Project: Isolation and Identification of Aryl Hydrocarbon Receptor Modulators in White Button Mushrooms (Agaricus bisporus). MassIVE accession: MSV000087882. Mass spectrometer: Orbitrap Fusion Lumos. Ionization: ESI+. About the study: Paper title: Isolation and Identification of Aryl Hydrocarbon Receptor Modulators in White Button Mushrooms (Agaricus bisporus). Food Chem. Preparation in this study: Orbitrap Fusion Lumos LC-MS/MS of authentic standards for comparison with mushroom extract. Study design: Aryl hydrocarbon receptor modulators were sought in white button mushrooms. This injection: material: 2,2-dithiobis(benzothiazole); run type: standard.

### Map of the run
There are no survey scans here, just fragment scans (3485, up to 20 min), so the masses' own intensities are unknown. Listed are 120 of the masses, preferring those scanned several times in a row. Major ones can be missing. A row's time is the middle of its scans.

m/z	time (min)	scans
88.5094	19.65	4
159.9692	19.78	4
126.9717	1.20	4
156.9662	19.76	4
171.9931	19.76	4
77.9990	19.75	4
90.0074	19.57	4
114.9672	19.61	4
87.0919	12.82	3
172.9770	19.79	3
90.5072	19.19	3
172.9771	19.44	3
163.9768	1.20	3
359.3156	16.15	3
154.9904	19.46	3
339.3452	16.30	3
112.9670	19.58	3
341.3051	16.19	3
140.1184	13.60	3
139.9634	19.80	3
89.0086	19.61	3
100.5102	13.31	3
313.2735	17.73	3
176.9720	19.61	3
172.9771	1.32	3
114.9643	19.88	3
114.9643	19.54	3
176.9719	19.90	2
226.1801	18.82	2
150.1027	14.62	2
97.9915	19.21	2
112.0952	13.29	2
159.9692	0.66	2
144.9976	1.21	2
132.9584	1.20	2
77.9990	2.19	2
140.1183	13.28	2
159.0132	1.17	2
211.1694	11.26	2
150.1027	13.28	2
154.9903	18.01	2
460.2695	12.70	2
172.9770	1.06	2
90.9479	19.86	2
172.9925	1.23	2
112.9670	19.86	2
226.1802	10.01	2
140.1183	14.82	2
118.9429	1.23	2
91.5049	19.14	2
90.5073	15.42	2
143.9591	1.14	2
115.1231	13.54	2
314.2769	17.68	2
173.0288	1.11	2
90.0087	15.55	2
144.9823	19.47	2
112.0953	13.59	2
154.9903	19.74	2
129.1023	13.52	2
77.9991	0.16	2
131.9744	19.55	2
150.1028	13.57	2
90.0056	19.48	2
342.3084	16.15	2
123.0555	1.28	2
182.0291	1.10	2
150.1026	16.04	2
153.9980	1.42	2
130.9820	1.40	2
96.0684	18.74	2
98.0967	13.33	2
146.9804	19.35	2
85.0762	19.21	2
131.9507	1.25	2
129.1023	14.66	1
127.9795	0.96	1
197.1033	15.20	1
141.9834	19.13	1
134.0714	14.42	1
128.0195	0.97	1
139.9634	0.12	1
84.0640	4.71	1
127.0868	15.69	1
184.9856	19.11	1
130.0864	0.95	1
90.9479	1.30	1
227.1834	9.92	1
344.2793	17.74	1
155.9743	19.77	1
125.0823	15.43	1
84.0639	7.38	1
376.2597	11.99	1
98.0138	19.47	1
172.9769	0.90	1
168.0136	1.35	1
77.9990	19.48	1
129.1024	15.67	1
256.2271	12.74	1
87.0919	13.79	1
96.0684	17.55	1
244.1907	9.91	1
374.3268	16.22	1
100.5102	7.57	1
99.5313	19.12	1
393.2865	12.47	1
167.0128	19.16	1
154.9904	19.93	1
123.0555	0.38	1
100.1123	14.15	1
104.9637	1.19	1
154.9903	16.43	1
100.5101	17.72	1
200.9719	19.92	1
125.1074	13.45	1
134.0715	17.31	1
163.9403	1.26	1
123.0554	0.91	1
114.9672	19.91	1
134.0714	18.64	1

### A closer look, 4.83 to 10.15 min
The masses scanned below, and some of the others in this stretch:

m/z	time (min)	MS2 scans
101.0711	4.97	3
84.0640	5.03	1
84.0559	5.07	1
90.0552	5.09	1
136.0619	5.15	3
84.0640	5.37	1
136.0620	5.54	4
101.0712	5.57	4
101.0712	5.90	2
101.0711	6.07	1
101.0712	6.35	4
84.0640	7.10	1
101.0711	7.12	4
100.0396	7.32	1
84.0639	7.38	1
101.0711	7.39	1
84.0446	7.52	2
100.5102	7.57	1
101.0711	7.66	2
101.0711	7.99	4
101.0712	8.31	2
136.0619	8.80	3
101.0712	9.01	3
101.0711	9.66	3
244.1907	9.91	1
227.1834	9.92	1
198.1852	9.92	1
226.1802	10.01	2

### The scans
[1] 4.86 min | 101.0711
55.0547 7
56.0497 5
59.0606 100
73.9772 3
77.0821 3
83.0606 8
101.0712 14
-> Assigned ions: 83.0606 C4H7N2+, 59.0606 C2H7N2+. C4H9N2O+; most likely C4H8N2O as [M+H]+. No structure assigned. (p = 0.89)

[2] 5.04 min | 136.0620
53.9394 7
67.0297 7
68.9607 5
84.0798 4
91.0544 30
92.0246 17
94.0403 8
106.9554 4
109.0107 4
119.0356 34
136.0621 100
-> Composition C5H6N5+; not identified further. (p = 0.98) Likely class: Imidazopyrimidines. This scan alone may not settle the call.

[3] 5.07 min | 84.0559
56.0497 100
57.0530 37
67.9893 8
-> C3H6N3+; most likely C3H5N3 as [M+H]+. No structure assigned.

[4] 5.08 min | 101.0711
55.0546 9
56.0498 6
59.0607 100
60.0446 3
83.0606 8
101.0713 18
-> C4H9N2O+; most likely C4H8N2O as [M+H]+. No structure assigned. (p = 0.89)

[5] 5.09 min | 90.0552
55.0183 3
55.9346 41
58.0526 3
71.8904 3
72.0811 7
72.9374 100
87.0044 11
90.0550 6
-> Ion formula probably C3H8NO2+. Some main peaks are unassigned, so the spectrum may be mixed.

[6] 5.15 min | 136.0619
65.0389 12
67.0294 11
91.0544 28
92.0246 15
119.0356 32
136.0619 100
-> Composition C5H6N5+; not identified further. (p = 1.00)

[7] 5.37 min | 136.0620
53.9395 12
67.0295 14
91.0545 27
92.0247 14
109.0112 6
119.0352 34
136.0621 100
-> Composition C5H6N5+; not identified further. (p = 1.00) Likely class: Imidazopyrimidines.

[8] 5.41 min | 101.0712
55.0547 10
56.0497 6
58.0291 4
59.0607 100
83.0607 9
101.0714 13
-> C4H9N2O+; most likely C4H8N2O as [M+H]+. No structure assigned. (p = 0.89)

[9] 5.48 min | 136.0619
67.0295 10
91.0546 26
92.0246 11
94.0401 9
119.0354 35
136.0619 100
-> Composition C5H6N5+; not identified further. (p = 1.00) Likely class: Imidazopyrimidines.

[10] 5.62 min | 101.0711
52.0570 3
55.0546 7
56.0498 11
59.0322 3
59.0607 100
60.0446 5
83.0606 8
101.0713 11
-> C4H9N2O+; most likely C4H8N2O as [M+H]+. No structure assigned. (p = 0.89)

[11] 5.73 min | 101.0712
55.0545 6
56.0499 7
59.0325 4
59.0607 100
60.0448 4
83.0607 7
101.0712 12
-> Assigned product ions: 83.0607 C4H7N2+, 59.0607 C2H7N2+, 56.0499 C3H6N+. C4H9N2O+; most likely C4H8N2O as [M+H]+. No structure assigned. (p = 0.89)

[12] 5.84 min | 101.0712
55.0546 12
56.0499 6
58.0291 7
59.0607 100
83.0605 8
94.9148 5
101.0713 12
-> C4H9N2O+; most likely C4H8N2O as [M+H]+. No structure assigned. (p = 0.89)

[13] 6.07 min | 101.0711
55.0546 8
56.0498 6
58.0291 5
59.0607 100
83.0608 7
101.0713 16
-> Peaks explained: 83.0608 C4H7N2+, 59.0607 C2H7N2+, 58.0291 C2H4NO+, 56.0498 C3H6N+. C4H9N2O+; most likely C4H8N2O as [M+H]+. No structure assigned. (p = 0.89)

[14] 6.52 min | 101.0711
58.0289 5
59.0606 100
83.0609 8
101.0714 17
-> Composition C4H9N2O+; not identified further. (p = 0.95)

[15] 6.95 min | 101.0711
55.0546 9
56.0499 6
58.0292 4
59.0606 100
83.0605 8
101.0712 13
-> C4H9N2O+; most likely C4H8N2O as [M+H]+. No structure assigned. (p = 0.89)

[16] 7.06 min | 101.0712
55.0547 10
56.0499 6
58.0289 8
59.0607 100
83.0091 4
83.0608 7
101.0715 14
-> Assigned product ions: 83.0608 C4H7N2+, 59.0607 C2H7N2+, 58.0289 C2H4NO+. C4H9N2O+; most likely C4H8N2O as [M+H]+. No structure assigned. (p = 0.89)

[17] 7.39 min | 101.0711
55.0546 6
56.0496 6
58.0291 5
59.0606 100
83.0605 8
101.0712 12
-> C4H9N2O+; most likely C4H8N2O as [M+H]+. No structure assigned. (p = 0.89)

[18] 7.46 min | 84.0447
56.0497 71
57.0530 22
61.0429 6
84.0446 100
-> Composition C4H6NO+; not identified further. (p = 0.91)

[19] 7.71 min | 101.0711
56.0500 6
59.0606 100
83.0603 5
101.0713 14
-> Fragment formulas: 59.0606 C2H7N2+, 56.0500 C3H6N+. C4H9N2O+; most likely C4H8N2O as [M+H]+. No structure assigned. (p = 0.91)

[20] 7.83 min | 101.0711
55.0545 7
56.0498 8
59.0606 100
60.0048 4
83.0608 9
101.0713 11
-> Fragments: 83.0608 C4H7N2+, 59.0606 C2H7N2+, 56.0498 C3H6N+. C4H9N2O+; most likely C4H8N2O as [M+H]+. No structure assigned. (p = 0.89)

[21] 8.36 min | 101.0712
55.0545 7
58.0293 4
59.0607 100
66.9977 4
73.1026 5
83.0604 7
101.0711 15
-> Assigned ions: 83.0604 C4H7N2+, 59.0607 C2H7N2+, 58.0293 C2H4NO+. C4H9N2O+; most likely C4H8N2O as [M+H]+. No structure assigned. (p = 0.88)

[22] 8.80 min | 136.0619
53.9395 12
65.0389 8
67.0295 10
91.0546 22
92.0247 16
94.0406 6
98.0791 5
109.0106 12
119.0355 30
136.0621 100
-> Assigned product ions: 119.0355 C5H3N4+, 92.0247 C4H2N3+, 67.0295 C3H3N2+. Composition C5H6N5+; not identified further. (p = 1.00) Likely class: Imidazopyrimidines.

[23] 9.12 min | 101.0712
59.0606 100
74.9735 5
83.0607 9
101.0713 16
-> Composition C4H9N2O+; not identified further. (p = 0.98)

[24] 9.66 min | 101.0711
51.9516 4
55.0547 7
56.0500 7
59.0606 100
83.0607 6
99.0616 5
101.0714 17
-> Peaks explained: 83.0607 C4H7N2+, 59.0606 C2H7N2+, 56.0500 C3H6N+. C4H9N2O+; most likely C4H8N2O as [M+H]+. No structure assigned. (p = 0.89)

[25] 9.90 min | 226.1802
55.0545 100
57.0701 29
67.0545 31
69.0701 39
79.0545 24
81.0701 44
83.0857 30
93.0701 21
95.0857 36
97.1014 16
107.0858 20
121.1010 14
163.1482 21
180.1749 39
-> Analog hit: FA 13:1;O2 | [M+H-H2O]+ | delta -0.9840 | +HN -O. 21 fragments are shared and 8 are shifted. Ion formula C13H24NO2+. Reads as O replaced by NH (such as acid to amide). Treat the relationship as a lead only.

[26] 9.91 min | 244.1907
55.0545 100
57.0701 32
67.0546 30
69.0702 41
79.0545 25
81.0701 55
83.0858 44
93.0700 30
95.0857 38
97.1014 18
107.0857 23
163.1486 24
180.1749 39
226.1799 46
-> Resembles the [M+H]+ spectrum of Brassylic acid (O=C(O)CCCCCCCCCCCC(=O)O, m/z 245.1747); the precursor differs by +HN -O. 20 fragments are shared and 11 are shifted. Likely C13H25NO3, observed as [M+H]+. Likely change: O replaced by NH (such as acid to amide). The scaffold is a hypothesis.

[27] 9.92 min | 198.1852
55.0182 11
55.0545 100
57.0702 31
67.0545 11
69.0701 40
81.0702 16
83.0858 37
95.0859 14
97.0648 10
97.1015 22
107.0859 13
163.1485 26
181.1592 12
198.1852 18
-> Fragment formulas: 163.1485 C12H19+, 97.1015 C7H13+, 83.0858 C6H11+, 69.0701 C5H9+, 57.0702 C4H9+, 55.0545 C4H7+. Composition C12H24NO+; not identified further. (p = 1.00)

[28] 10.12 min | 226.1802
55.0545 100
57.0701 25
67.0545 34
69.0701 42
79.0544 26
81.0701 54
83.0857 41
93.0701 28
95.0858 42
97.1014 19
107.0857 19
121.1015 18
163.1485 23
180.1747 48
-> Assigned ions: 180.1747 C12H22N+, 81.0701 C6H9+, 55.0545 C4H7+. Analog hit: FA 13:1;O2 | [M+H-H2O]+ | delta -0.9840 | +HN -O. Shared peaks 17, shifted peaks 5. Ion formula C13H24NO2+. Likely change: O replaced by NH (such as acid to amide). The formula is firmer than the structure.

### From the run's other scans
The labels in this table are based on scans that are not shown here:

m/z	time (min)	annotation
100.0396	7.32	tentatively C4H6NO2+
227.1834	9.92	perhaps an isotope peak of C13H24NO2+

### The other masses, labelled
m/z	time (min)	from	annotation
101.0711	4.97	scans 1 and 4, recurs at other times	probably C4H8N2O [M+H]+ (perhaps background, or a peak's tail)
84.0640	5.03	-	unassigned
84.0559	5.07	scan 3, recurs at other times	probably C3H5N3 [M+H]+ (perhaps background, or a peak's tail)
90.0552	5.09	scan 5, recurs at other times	tentatively C3H8NO2+ (the spectrum may be mixed) (perhaps background, or a peak's tail)
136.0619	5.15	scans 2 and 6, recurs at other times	probably C5H6N5+ (perhaps background, or a peak's tail)
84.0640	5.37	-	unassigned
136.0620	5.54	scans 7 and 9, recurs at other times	C5H6N5+ (perhaps background, or a peak's tail)
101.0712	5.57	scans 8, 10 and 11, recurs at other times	probably C4H8N2O [M+H]+ (perhaps background, or a peak's tail)
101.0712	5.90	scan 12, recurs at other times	probably C4H8N2O [M+H]+ (perhaps background, or a peak's tail)
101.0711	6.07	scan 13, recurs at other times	probably C4H8N2O [M+H]+ (perhaps background, or a peak's tail)
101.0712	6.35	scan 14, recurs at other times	C4H9N2O+ (perhaps background, or a peak's tail)
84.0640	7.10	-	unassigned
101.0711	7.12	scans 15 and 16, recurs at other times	probably C4H8N2O [M+H]+ (perhaps background, or a peak's tail)
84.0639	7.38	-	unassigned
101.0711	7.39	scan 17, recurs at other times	probably C4H8N2O [M+H]+ (perhaps background, or a peak's tail)
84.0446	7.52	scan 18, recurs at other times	C4H6NO+ (perhaps background, or a peak's tail)
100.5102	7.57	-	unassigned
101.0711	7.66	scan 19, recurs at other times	probably C4H8N2O [M+H]+ (perhaps background, or a peak's tail)
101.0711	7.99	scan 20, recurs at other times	probably C4H8N2O [M+H]+ (perhaps background, or a peak's tail)
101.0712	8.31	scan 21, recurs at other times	probably C4H8N2O [M+H]+ (perhaps background, or a peak's tail)
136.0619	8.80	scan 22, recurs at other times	C5H6N5+ (perhaps background, or a peak's tail)
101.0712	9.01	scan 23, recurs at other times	C4H9N2O+ (perhaps background, or a peak's tail)
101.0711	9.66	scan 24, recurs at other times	probably C4H8N2O [M+H]+ (perhaps background, or a peak's tail)
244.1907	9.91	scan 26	probably C13H25NO3 [M+H]+
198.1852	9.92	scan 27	C12H24NO+
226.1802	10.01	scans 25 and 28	C13H24NO2+